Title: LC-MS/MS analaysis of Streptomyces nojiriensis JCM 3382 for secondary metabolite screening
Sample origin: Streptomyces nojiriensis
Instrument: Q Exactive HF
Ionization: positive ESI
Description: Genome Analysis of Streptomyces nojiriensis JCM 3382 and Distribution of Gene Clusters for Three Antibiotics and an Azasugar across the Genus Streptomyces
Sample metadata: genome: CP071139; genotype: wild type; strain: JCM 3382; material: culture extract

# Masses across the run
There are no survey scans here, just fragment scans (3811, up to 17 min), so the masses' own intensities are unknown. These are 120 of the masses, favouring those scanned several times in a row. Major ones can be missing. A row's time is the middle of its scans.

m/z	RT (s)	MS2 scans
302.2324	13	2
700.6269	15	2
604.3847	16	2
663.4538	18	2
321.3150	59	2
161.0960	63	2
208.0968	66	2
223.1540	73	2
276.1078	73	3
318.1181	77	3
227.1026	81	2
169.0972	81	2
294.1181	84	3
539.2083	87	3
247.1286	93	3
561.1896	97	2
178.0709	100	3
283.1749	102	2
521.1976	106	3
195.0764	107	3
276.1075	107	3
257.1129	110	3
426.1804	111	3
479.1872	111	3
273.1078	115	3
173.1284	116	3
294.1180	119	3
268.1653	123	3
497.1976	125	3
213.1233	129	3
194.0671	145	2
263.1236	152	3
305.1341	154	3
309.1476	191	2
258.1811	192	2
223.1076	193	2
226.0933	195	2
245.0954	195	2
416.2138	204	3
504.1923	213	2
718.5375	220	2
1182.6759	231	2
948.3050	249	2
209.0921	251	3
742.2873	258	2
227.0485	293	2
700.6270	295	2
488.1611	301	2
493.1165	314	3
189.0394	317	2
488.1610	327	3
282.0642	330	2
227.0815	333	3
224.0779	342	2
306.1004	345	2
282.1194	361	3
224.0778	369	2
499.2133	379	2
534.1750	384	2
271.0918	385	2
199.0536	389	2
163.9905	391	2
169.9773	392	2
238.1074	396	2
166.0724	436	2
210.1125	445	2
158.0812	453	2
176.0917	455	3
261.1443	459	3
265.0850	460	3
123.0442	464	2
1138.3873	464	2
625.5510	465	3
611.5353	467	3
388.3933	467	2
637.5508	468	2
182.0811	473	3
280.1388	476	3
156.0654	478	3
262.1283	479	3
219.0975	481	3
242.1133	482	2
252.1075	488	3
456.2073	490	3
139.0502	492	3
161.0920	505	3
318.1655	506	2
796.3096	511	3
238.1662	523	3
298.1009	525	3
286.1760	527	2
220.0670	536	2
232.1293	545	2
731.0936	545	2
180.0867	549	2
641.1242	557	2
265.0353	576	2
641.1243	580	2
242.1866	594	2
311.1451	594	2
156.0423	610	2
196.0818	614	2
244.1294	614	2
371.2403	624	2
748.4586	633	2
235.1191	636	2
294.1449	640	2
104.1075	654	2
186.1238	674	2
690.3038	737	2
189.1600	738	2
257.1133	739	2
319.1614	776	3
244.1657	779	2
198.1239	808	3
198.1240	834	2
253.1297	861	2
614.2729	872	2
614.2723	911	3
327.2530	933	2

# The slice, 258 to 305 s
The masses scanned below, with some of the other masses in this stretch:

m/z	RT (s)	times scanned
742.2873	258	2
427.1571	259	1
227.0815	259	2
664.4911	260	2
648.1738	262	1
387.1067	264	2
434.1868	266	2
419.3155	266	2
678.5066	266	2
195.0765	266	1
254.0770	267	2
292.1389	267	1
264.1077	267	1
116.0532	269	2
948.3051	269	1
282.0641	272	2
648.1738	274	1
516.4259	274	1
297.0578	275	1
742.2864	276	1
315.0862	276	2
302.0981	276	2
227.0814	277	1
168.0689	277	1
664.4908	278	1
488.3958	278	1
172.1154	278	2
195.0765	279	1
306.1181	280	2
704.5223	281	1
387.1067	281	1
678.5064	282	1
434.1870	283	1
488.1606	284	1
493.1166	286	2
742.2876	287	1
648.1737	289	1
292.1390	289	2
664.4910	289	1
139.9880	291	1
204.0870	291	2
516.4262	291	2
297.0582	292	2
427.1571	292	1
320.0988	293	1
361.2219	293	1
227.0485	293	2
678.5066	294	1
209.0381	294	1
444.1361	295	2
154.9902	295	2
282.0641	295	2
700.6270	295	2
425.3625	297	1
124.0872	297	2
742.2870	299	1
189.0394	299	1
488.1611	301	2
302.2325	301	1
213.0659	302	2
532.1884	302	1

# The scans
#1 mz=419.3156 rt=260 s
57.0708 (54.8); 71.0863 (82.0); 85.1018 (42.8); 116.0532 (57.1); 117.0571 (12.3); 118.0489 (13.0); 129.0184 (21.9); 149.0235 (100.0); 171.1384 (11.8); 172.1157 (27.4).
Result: Likely formula C26H42O4 ([M+H]+, ion C26H43O4+). (p = 0.97). Likely class: Benzene and substituted derivatives.
Candidates for C26H42O4 [M+H]+, with the chance of each: Maxacalcitol, C=C1C(=CC=C2CCCC3(C)C2CCC3C(C)OCCC(C)(C)O)CC(O)CC1O (0.26); Diisononyl phthalate, CC(C)CCCCCCOC(=O)c1ccccc1C(=O)OCCCCCCC(C)C (0.06); Octyl decyl phthalate, CCCCCCCCCCOC(=O)c1ccccc1C(=O)OCCCCCCCC (0.05); bis(4,6-dimethylheptyl) benzene-1,2-dicarboxylate, CC(C)CC(C)CCCOC(=O)c1ccccc1C(=O)OCCCC(C)CC(C)C (0.04); bis(4,5,5-trimethylhexyl) benzene-1,2-dicarboxylate, CC(CCCOC(=O)c1ccccc1C(=O)OCCCC(C)C(C)(C)C)C(C)(C)C (0.04); not listed (0.55)
Annotated peaks: 57.0708 C4H9+; 71.0863 C5H11+; 85.1018 C6H13+; 129.0184 C5H5O4+; 149.0235 C8H5O3+; 171.1384 C10H19O2+

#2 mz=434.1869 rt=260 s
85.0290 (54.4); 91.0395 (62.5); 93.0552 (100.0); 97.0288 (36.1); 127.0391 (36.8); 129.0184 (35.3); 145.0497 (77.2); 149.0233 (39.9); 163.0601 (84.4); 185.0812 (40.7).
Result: Likely formula C15H28O13 ([M+NH4]+, ion C15H32NO13+). (p = 0.93). Likely class: Glycerolipids.
Candidates for C15H28O13 [M+NH4]+, with the chance of each: OCC(O)COC1OC(COC2OC(CO)C(O)C(O)C2O)C(O)C(O)C1O (0.09); OCC1OC(OCC(O)COC2OC(CO)C(O)C(O)C2O)C(O)C(O)C1O (0.05); 2-(D-glucopyranosyloxy)-3-hydroxypropyl D-galactopyranoside, OCC(COC1OC(CO)C(O)C(O)C1O)OC1OC(CO)C(O)C(O)C1O (0.04); not listed (0.82)
Annotated peaks: 85.0290 C4H5O2+; 91.0395 C3H7O3+; 93.0552 C3H9O3+; 97.0288 C5H5O2+; 127.0391 C6H7O3+; 129.0184 C5H5O4+; 145.0497 C6H9O4+; 149.0233 C8H5O3+; 163.0601 C6H11O5+; 185.0812 C9H13O4+

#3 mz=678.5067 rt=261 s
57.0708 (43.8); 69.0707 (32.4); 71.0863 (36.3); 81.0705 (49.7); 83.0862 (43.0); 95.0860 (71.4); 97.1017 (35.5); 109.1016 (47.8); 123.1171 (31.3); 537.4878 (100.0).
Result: Level 3: PE 31:0 | C36H72NO8P | [M+H]+.
Annotated peaks: 57.0708 C4H9+; 69.0707 C5H9+; 71.0863 C5H11+; 81.0705 C6H9+; 83.0862 C6H11+; 95.0860 C7H11+; 97.1017 C7H13+; 109.1016 C8H13+; 123.1171 C9H15+

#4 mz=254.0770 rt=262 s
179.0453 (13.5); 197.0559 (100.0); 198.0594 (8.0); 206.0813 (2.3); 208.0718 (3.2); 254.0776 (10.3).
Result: Likely formula C10H11N3O5 ([M+H]+, ion C10H12N3O5+). (p = 0.88). Likely class: Carboxylic acids and derivatives.
Candidates for C10H11N3O5 [M+H]+, with the chance of each: O=C(O)CNC(=O)c1c(O)nc2n(c1=O)CCC2 (in silico) (0.15); O=C(O)CNC(=O)c1c(O)c2c([nH]c1=O)CNC2 (0.03); not listed (0.82)
Annotated peaks: 179.0453 C8H7N2O3+ (loss of C2H5NO2); 197.0559 C8H9N2O4+ (loss of C2H3NO); 254.0776 C10H12N3O5+ (precursor)

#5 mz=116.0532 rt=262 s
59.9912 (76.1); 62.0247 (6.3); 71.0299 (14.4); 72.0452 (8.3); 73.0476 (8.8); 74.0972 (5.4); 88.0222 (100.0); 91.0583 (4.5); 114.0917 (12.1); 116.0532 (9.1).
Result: Likely formula C5H9NS ([M+H]+, ion C5H10NS+). (p = 0.91).
Candidates for C5H9NS [M+H]+, with the chance of each: Butyl isothiocyanate, CCCCN=C=S (0.29); butyl thiocyanate, CCCCSC#N (0.07); 2-isothiocyanatobutane, CCC(C)N=C=S (0.05); not listed (0.59)
Annotated peaks: 59.9912 CH2NS+ (loss of C4H8); 88.0222 C3H6NS+ (loss of C2H4); 116.0532 C5H10NS+ (precursor)

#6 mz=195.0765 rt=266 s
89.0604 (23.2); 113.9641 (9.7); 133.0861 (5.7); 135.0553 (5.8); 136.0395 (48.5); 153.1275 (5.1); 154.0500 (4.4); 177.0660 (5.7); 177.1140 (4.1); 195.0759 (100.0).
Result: Composition C9H11N2O3+; not identified further. (p = 0.99).
Annotated peaks: 135.0553 C7H7N2O+ (loss of C2H4O2); 136.0395 C7H6NO2+ (loss of C2H5NO); 154.0500 C7H8NO3+ (loss of C2H3N); 177.0660 C9H9N2O2+ (loss of H2O); 195.0759 C9H11N2O3+ (precursor)

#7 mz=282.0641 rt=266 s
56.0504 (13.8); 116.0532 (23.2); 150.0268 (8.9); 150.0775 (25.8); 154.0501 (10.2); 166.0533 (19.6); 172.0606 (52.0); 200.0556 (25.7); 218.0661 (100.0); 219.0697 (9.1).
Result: Likely formula C9H15NO7S ([M+H]+, ion C9H16NO7S+). (p = 0.93). Likely class: Carboxylic acids and derivatives.
Candidates for C9H15NO7S [M+H]+, with the chance of each: C[S+]([O-])CCC(NC(=O)C(O)CC(=O)O)C(=O)O (in silico) (0.07); CS(=O)CCC(NC(=O)CC(O)C(=O)O)C(=O)O (in silico) (0.03); not listed (0.90)
Annotated peaks: 56.0504 C3H6N+; 116.0532 C5H10NS+; 150.0775 C5H12NO4+; 154.0501 C7H8NO3+; 166.0533 C5H12NO3S+; 172.0606 C7H10NO4+; 200.0556 C8H10NO5+; 218.0661 C8H12NO6+ (loss of CH4OS)

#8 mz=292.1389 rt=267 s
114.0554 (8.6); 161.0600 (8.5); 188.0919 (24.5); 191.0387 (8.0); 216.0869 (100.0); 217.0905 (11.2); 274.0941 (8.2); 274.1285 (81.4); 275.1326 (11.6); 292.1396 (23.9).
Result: Likely formula C12H21NO7 ([M+H]+, ion C12H22NO7+). (p = 0.83).
Annotated peaks: 114.0554 C5H8NO2+; 161.0600 C10H9O2+; 188.0919 C8H14NO4+; 216.0869 C9H14NO5+ (loss of C3H8O2); 274.1285 C12H20NO6+ (loss of H2O); 292.1396 C12H22NO7+ (precursor)

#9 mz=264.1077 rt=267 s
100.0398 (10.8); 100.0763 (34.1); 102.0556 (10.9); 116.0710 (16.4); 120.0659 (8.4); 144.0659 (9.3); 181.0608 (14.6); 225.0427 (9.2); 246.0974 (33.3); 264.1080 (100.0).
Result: Composition C10H18NO7+; not identified further. (p = 1.00).
Annotated peaks: 100.0398 C4H6NO2+; 100.0763 C5H10NO+; 102.0556 C4H8NO2+; 116.0710 C5H10NO2+; 120.0659 C4H10NO3+; 144.0659 C6H10NO3+; 246.0974 C10H16NO6+ (loss of H2O); 264.1080 C10H18NO7+ (precursor)

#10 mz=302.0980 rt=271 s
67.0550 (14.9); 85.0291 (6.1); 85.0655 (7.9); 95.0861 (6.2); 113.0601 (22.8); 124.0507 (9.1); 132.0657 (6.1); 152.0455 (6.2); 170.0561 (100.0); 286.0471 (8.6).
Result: Likely formula C11H15N3O7 ([M+H]+, ion C11H16N3O7+). (p = 0.99). Likely class: Pyrimidine nucleosides.
Candidates for C11H15N3O7 [M+H]+, with the chance of each: Nc1nc(=O)n(C2OC(CO)C(O)C2O)cc1CC(=O)O (0.10); O=C(O)CNc1ccn(C2OC(CO)C(O)C2O)c(=O)n1 (in silico) (0.05); not listed (0.85)
Annotated peaks: 67.0550 C5H7+; 85.0291 C4H5O2+; 85.0655 C5H9O+; 95.0861 C7H11+; 113.0601 C6H9O2+; 124.0507 C5H6N3O+; 132.0657 C5H10NO3+; 152.0455 C6H6N3O2+; 170.0561 C6H8N3O3+

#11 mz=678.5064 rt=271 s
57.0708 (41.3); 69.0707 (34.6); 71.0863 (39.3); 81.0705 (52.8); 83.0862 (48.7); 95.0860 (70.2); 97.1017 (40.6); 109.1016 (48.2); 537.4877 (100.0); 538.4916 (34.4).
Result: PE 31:0, C36H72NO8P, [M+H]+; phosphatidylethanolamine by its class-specific fragments.
Annotated peaks: 57.0708 C4H9+; 69.0707 C5H9+; 71.0863 C5H11+; 81.0705 C6H9+; 83.0862 C6H11+; 95.0860 C7H11+; 97.1017 C7H13+; 109.1016 C8H13+

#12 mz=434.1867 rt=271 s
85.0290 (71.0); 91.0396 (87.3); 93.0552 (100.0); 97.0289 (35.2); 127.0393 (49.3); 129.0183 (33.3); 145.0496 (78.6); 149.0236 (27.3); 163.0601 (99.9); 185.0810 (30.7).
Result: Likely formula C15H28O13 ([M+NH4]+, ion C15H32NO13+). (p = 0.95). Likely class: Glycerolipids.
Candidates for C15H28O13 [M+NH4]+, with the chance of each: OCC(O)COC1OC(COC2OC(CO)C(O)C(O)C2O)C(O)C(O)C1O (0.09); OCC1OC(OCC(O)COC2OC(CO)C(O)C(O)C2O)C(O)C(O)C1O (0.05); 2-(D-glucopyranosyloxy)-3-hydroxypropyl D-galactopyranoside, OCC(COC1OC(CO)C(O)C(O)C1O)OC1OC(CO)C(O)C(O)C1O (0.04); not listed (0.82)
Annotated peaks: 85.0290 C4H5O2+; 91.0396 C3H7O3+; 93.0552 C3H9O3+; 97.0289 C5H5O2+; 127.0393 C6H7O3+; 129.0183 C5H5O4+; 145.0496 C6H9O4+; 149.0236 C8H5O3+; 163.0601 C6H11O5+; 185.0810 C9H13O4+

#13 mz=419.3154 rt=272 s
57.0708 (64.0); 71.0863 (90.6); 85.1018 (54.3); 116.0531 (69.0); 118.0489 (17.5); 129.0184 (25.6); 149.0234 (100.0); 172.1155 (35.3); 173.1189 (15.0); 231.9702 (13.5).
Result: Likely formula C26H42O4 ([M+H]+, ion C26H43O4+). (p = 0.98).
Candidates for C26H42O4 [M+H]+, with the chance of each: Maxacalcitol, C=C1C(=CC=C2CCCC3(C)C2CCC3C(C)OCCC(C)(C)O)CC(O)CC1O (0.26); Diisononyl phthalate, CC(C)CCCCCCOC(=O)c1ccccc1C(=O)OCCCCCCC(C)C (0.06); Octyl decyl phthalate, CCCCCCCCCCOC(=O)c1ccccc1C(=O)OCCCCCCCC (0.05); bis(4,5-dimethylheptyl) benzene-1,2-dicarboxylate, CCC(C)C(C)CCCOC(=O)c1ccccc1C(=O)OCCCC(C)C(C)CC (0.04); bis(4,6-dimethylheptyl) benzene-1,2-dicarboxylate, CC(C)CC(C)CCCOC(=O)c1ccccc1C(=O)OCCCC(C)CC(C)C (0.03); not listed (0.56)
Annotated peaks: 57.0708 C4H9+; 71.0863 C5H11+; 85.1018 C6H13+; 129.0184 C5H5O4+; 149.0234 C8H5O3+

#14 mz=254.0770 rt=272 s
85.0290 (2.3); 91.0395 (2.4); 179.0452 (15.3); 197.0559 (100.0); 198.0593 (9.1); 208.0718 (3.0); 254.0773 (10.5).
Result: Likely formula C10H11N3O5 ([M+H]+, ion C10H12N3O5+). (p = 0.88). Likely class: Carboxylic acids and derivatives.
Candidates for C10H11N3O5 [M+H]+, with the chance of each: O=C(O)CNC(=O)c1c(O)nc2n(c1=O)CCC2 (in silico) (0.15); O=C(O)CNC(=O)c1c(O)c2c([nH]c1=O)CNC2 (0.03); not listed (0.82)
Annotated peaks: 179.0452 C8H7N2O3+ (loss of C2H5NO2); 197.0559 C8H9N2O4+ (loss of C2H3NO); 254.0773 C10H12N3O5+ (precursor)

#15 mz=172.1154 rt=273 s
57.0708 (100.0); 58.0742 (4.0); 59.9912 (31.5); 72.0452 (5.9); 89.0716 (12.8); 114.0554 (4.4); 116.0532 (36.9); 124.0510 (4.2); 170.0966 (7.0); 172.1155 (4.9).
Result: Likely formula C9H17NS ([M+H]+, ion C9H18NS+). (p = 0.99).
Candidates for C9H17NS [M+H]+, with the chance of each: CC(C)CCCCCN=C=S (in silico) (0.15); 1-isothiocyanato-2,4,4-trimethylpentane, CC(CN=C=S)CC(C)(C)C (0.09); 2-isothiocyanato-2,4,4-trimethylpentane, CC(C)(C)CC(C)(C)N=C=S (0.07); not listed (0.69)
Annotated peaks: 57.0708 C4H9+; 59.9912 CH2NS+; 116.0532 C5H10NS+ (loss of C4H8); 172.1155 C9H18NS+ (precursor)

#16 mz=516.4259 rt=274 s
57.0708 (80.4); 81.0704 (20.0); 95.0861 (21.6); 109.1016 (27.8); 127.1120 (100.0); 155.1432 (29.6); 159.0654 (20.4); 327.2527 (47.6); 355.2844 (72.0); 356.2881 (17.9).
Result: Likely formula C29H54O6 ([M+NH4]+, ion C29H58NO6+). (p = 0.95). Likely class: Glycerolipids.
Annotated peaks: 57.0708 C4H9+; 81.0704 C6H9+; 95.0861 C7H11+; 109.1016 C8H13+; 127.1120 C8H15O+; 155.1432 C10H19O+; 159.0654 C7H11O4+

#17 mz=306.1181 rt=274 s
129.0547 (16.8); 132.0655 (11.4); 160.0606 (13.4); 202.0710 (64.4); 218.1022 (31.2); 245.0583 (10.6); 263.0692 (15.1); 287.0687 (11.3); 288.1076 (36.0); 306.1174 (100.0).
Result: Precursor loses H2O to 288.1076, C6H10O4 to 160.0606. Low-mass fragments fit 129.0547 C6H9O3+.

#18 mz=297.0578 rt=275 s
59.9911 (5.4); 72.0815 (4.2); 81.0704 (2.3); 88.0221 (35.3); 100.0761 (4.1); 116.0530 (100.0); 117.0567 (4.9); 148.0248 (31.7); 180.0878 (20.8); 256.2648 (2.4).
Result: Disulfiram, C10H20N2S4, [M+H]+, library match (level 2). SMILES CCN(CC)C(=S)SSC(=S)N(CC)CC. Compound class: Organonitrogen compounds.

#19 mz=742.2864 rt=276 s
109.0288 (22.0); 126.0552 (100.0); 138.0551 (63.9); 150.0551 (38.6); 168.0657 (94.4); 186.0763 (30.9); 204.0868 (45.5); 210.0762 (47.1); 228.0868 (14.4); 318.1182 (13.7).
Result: Composition C29H48N3O19+; not identified further. (p = 0.97). Likely class: Organooxygen compounds.
Annotated peaks: 109.0288 C6H5O2+; 126.0552 C6H8NO2+; 138.0551 C7H8NO2+; 150.0551 C8H8NO2+; 168.0657 C8H10NO3+; 186.0763 C8H12NO4+; 204.0868 C8H14NO5+; 210.0762 C10H12NO4+; 228.0868 C10H14NO5+

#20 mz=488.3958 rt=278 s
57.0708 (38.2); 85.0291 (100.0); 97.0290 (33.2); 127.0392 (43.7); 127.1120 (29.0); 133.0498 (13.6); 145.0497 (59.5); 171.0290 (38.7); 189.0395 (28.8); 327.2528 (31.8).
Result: Low-mass fragments fit 133.0498 C5H9O4+, 127.1120 C8H15O+, 127.0392 C6H7O3+, 97.0290 C5H5O2+, 85.0291 C4H5O2+.

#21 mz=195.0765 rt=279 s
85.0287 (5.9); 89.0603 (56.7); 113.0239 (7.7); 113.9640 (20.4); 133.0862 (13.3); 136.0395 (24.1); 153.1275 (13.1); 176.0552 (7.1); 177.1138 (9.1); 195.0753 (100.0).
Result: Low-mass fragments fit 136.0395 C7H6NO2+, 113.0239 C5H5O3+, 89.0603 C4H9O2+, 85.0287 C4H5O2+. Often a marker: 89.0603 (polyethylene glycol unit); isomers are possible.

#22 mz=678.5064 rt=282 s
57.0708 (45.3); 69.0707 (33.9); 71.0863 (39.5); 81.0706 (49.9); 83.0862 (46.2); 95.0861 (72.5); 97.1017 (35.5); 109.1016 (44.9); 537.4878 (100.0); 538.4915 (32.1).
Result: Lipid: PE 31:0 (C36H72NO8P, [M+H]+).
Annotated peaks: 57.0708 C4H9+; 69.0707 C5H9+; 71.0863 C5H11+; 81.0706 C6H9+; 83.0862 C6H11+; 95.0861 C7H11+; 97.1017 C7H13+; 109.1016 C8H13+

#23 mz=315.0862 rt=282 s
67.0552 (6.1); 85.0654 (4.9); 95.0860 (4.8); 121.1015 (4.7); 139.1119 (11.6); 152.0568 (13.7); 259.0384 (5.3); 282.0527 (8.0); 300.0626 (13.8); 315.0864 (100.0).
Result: Low-mass fragments fit 121.1015 C9H13+, 95.0860 C7H11+, 85.0654 C5H9O+.

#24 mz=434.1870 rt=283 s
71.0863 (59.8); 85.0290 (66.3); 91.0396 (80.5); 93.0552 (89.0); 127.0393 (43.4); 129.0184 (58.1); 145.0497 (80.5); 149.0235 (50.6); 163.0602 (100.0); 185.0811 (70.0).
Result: Likely formula C15H28O13 ([M+NH4]+, ion C15H32NO13+). (p = 0.88). Likely class: Glycerolipids. A better scan would help confirm this.
Candidates for C15H28O13 [M+NH4]+, with the chance of each: OCC(O)COC1OC(COC2OC(CO)C(O)C(O)C2O)C(O)C(O)C1O (0.07); OCC1OC(OCC(O)COC2OC(CO)C(O)C(O)C2O)C(O)C(O)C1O (0.04); 2-(D-glucopyranosyloxy)-3-hydroxypropyl D-galactopyranoside, OCC(COC1OC(CO)C(O)C(O)C1O)OC1OC(CO)C(O)C(O)C1O (0.03); not listed (0.86)
Annotated peaks: 71.0863 C5H11+; 85.0290 C4H5O2+; 91.0396 C3H7O3+; 93.0552 C3H9O3+; 127.0393 C6H7O3+; 129.0184 C5H5O4+; 145.0497 C6H9O4+; 149.0235 C8H5O3+; 163.0602 C6H11O5+; 185.0811 C9H13O4+

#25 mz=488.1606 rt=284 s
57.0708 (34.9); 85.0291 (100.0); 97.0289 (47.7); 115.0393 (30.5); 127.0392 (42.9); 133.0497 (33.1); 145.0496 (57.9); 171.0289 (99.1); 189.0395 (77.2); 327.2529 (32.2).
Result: Low-mass fragments fit 133.0497 C5H9O4+, 127.0392 C6H7O3+, 115.0393 C5H7O3+, 97.0289 C5H5O2+, 85.0291 C4H5O2+.

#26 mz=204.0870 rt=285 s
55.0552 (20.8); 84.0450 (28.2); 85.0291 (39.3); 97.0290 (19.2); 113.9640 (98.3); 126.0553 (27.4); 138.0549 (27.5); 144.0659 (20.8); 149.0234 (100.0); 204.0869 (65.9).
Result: Composition C8H14NO5+; not identified further. (p = 0.99).
Annotated peaks: 55.0552 C4H7+; 84.0450 C4H6NO+; 85.0291 C4H5O2+; 97.0290 C5H5O2+; 126.0553 C6H8NO2+ (loss of C2H6O3); 138.0549 C7H8NO2+; 144.0659 C6H10NO3+ (loss of C2H4O2); 204.0869 C8H14NO5+ (precursor)

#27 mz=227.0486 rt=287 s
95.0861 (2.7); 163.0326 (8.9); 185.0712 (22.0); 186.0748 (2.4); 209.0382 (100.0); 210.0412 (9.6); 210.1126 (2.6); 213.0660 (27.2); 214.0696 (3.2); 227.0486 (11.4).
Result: Precursor loses H2O to 209.0382. Candidate ion formulas, none certain: C9H11N2O3S+, score 0.80. The first would be C9H10N2O3S as [M+H]+. Assuming C9H11N2O3S+: fragment formulas: 209.0382 C9H9N2O2S+, 163.0326 C8H7N2S+.

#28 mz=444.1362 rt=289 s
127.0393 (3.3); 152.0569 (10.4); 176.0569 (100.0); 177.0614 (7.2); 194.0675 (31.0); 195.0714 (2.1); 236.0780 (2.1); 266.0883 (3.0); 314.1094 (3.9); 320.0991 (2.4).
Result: Not annotated.

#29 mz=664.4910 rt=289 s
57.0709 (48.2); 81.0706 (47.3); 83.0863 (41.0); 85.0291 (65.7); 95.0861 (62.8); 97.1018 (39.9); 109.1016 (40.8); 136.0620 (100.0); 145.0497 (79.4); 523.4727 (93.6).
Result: Lipid: PE 30:0 (C35H70NO8P, [M+H]+).
Annotated peaks: 57.0709 C4H9+; 81.0706 C6H9+; 83.0863 C6H11+; 85.0291 C4H5O2+; 95.0861 C7H11+; 97.1018 C7H13+; 109.1016 C8H13+; 145.0497 C6H9O4+; 523.4727 C33H63O4+

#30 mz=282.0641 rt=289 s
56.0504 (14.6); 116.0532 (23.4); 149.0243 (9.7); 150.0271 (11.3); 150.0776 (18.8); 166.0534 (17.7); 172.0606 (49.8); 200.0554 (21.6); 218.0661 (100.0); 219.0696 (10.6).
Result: Likely formula C9H15NO7S ([M+H]+, ion C9H16NO7S+). (p = 0.93). Likely class: Carboxylic acids and derivatives.
Candidates for C9H15NO7S [M+H]+, with the chance of each: C[S+]([O-])CCC(NC(=O)C(O)CC(=O)O)C(=O)O (in silico) (0.07); CS(=O)CCC(NC(=O)CC(O)C(=O)O)C(=O)O (in silico) (0.03); not listed (0.90)
Annotated peaks: 56.0504 C3H6N+; 116.0532 C5H10NS+; 149.0243 C8H5O3+; 150.0776 C5H12NO4+; 166.0534 C5H12NO3S+; 172.0606 C7H10NO4+; 200.0554 C8H10NO5+; 218.0661 C8H12NO6+ (loss of CH4OS)

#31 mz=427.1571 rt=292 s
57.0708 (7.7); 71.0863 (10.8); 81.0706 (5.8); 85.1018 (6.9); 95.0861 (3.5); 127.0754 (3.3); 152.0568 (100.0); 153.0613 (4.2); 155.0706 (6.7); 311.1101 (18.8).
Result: Low-mass fragments fit 155.0706 C8H11O3+, 85.1018 C6H13+, 81.0706 C6H9+.

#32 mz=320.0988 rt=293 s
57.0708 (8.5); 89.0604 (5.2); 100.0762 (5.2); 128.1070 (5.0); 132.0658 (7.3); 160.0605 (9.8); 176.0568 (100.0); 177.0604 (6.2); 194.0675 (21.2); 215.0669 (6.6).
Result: Low-mass fragments fit 132.0658 C5H10NO3+, 100.0762 C5H10NO+, 89.0604 C4H9O2+.

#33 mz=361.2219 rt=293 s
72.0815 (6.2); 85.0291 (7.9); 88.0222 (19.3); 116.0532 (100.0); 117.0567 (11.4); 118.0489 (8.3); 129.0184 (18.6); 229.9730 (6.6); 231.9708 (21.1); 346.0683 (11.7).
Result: Ion formula probably C18H33O7+. Much of the strong signal is not assigned to this ion.

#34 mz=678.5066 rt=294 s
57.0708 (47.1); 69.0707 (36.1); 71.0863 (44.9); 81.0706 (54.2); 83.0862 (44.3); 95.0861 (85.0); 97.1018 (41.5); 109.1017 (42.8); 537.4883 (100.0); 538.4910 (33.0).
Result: Lipid: PE 31:0 (C36H72NO8P, [M+H]+).
Annotated peaks: 57.0708 C4H9+; 69.0707 C5H9+; 71.0863 C5H11+; 81.0706 C6H9+; 83.0862 C6H11+; 95.0861 C7H11+; 97.1018 C7H13+; 109.1017 C8H13+; 537.4883 C34H65O4+

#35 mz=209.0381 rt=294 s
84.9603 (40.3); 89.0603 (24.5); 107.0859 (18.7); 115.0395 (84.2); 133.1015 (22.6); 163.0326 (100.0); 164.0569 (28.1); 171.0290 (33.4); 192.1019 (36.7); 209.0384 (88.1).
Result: Precursor loses CH2O2 to 163.0326. Low-mass fragments fit 164.0569 C6H6N5O+.

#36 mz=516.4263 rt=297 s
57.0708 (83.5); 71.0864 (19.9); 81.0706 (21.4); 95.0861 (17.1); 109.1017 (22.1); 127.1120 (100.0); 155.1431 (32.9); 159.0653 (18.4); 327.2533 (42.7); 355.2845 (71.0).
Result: Likely formula C29H54O6 ([M+NH4]+, ion C29H58NO6+). (p = 0.96). Likely class: Glycerolipids.
Annotated peaks: 57.0708 C4H9+; 71.0864 C5H11+; 81.0706 C6H9+; 95.0861 C7H11+; 109.1017 C8H13+; 127.1120 C8H15O+; 155.1431 C10H19O+; 159.0653 C7H11O4+; 327.2533 C19H35O4+; 355.2845 C21H39O4+

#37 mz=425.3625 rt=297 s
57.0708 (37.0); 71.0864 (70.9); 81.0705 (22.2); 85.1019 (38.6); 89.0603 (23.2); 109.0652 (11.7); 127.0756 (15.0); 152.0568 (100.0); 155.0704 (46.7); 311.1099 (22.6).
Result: Composition C26H49O4+; not identified further. (p = 1.00).
Annotated peaks: 57.0708 C4H9+; 71.0864 C5H11+; 81.0705 C6H9+; 85.1019 C6H13+; 109.0652 C7H9O+; 127.0756 C7H11O2+; 155.0704 C8H11O3+

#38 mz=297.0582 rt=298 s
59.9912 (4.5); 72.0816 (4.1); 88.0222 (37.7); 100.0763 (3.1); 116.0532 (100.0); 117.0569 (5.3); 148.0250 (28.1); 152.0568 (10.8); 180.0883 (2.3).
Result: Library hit: Disulfiram; C10H20N2S4; [M+H]+; CCN(CC)C(=S)SSC(=S)N(CC)CC.

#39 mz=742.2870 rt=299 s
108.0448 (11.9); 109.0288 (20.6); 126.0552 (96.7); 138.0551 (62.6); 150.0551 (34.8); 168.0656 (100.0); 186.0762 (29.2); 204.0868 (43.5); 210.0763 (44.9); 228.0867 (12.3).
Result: Composition C29H48N3O19+; not identified further. (p = 0.97). Likely class: Organooxygen compounds.
Annotated peaks: 108.0448 C6H6NO+; 109.0288 C6H5O2+; 126.0552 C6H8NO2+; 138.0551 C7H8NO2+; 150.0551 C8H8NO2+; 168.0656 C8H10NO3+; 186.0762 C8H12NO4+; 204.0868 C8H14NO5+; 210.0763 C10H12NO4+; 228.0867 C10H14NO5+

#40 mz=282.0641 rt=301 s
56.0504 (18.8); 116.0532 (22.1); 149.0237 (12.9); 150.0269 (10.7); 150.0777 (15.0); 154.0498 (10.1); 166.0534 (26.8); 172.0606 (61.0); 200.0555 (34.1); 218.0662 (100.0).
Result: Likely formula C9H15NO7S ([M+H]+, ion C9H16NO7S+). (p = 0.93). Likely class: Carboxylic acids and derivatives.
Candidates for C9H15NO7S [M+H]+, with the chance of each: C[S+]([O-])CCC(NC(=O)C(O)CC(=O)O)C(=O)O (in silico) (0.07); CS(=O)CCC(NC(=O)CC(O)C(=O)O)C(=O)O (in silico) (0.03); not listed (0.90)
Annotated peaks: 56.0504 C3H6N+; 116.0532 C5H10NS+; 149.0237 C8H5O3+; 154.0498 C7H8NO3+; 166.0534 C5H12NO3S+; 172.0606 C7H10NO4+; 200.0555 C8H10NO5+; 218.0662 C8H12NO6+ (loss of CH4OS)

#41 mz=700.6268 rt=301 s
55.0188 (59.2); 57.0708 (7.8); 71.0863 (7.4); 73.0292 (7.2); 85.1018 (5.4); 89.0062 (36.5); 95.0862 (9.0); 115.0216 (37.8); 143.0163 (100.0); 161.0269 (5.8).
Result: Low-mass fragments fit 95.0862 C7H11+, 85.1018 C6H13+.

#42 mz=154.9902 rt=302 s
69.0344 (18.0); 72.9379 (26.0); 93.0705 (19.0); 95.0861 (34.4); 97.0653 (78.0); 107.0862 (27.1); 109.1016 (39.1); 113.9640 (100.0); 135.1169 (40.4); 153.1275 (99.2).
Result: Not annotated.

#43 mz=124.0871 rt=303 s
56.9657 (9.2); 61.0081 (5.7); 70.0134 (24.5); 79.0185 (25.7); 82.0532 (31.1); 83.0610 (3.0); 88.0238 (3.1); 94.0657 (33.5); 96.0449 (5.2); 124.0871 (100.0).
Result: Ion formula probably C6H10N3+. The call may need more than this one scan.

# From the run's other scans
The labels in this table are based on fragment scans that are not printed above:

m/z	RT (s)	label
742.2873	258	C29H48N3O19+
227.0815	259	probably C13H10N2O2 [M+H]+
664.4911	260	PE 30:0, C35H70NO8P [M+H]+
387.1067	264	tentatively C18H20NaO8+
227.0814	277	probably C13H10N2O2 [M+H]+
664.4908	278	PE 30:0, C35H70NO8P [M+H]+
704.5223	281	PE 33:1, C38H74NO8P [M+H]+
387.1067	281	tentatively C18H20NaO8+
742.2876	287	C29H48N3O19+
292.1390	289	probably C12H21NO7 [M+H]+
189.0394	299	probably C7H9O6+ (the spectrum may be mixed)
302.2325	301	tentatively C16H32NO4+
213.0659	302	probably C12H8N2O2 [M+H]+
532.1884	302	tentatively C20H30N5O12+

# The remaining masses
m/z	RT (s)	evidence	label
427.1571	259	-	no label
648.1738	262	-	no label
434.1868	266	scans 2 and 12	probably C15H28O13 [M+NH4]+
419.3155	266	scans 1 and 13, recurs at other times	probably C26H42O4 [M+H]+ (perhaps background, or a peak's tail)
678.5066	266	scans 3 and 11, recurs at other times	PE 31:0, C36H72NO8P [M+H]+ (perhaps background, or a peak's tail)
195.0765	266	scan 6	C9H11N2O3+
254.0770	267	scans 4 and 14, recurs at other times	probably C10H11N3O5 [M+H]+ (perhaps background, or a peak's tail)
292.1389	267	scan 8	probably C12H21NO7 [M+H]+
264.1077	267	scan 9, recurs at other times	C10H18NO7+ (perhaps background, or a peak's tail)
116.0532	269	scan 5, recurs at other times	probably C5H9NS [M+H]+ (perhaps background, or a peak's tail)
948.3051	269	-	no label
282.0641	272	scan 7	probably C9H15NO7S [M+H]+
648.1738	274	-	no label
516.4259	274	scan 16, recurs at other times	probably C29H54O6 [M+NH4]+ (perhaps background, or a peak's tail)
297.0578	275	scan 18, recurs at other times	putatively Disulfiram, C10H20N2S4 [M+H]+ (perhaps background, or a peak's tail)
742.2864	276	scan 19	C29H48N3O19+
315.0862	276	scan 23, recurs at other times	no label (perhaps background, or a peak's tail)
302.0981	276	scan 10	probably C11H15N3O7 [M+H]+
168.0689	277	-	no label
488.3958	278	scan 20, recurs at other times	no label (perhaps background, or a peak's tail)
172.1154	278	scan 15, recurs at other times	probably C9H17NS [M+H]+ (perhaps background, or a peak's tail)
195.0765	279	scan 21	no label
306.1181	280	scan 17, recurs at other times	no label (perhaps background, or a peak's tail)
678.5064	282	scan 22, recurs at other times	PE 31:0, C36H72NO8P [M+H]+ (perhaps background, or a peak's tail)
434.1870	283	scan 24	probably C15H28O13 [M+NH4]+
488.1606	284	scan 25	no label
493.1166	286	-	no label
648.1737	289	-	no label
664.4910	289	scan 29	PE 30:0, C35H70NO8P [M+H]+
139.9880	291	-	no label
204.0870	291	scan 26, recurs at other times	C8H14NO5+ (perhaps background, or a peak's tail)
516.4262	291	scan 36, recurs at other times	probably C29H54O6 [M+NH4]+ (perhaps background, or a peak's tail)
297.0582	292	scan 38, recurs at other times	putatively Disulfiram, C10H20N2S4 [M+H]+ (perhaps background, or a peak's tail)
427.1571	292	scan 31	no label
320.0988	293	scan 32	no label
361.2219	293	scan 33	tentatively C18H33O7+ (the spectrum may be mixed)
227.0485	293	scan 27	no label
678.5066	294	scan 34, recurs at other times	PE 31:0, C36H72NO8P [M+H]+ (perhaps background, or a peak's tail)
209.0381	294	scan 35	no label
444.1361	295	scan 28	no label
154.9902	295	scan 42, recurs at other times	no label (perhaps background, or a peak's tail)
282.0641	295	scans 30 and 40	probably C9H15NO7S [M+H]+
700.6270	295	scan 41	no label
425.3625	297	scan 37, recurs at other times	C26H49O4+ (perhaps background, or a peak's tail)
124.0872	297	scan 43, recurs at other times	tentatively C6H10N3+ (perhaps background, or a peak's tail)
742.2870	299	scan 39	C29H48N3O19+
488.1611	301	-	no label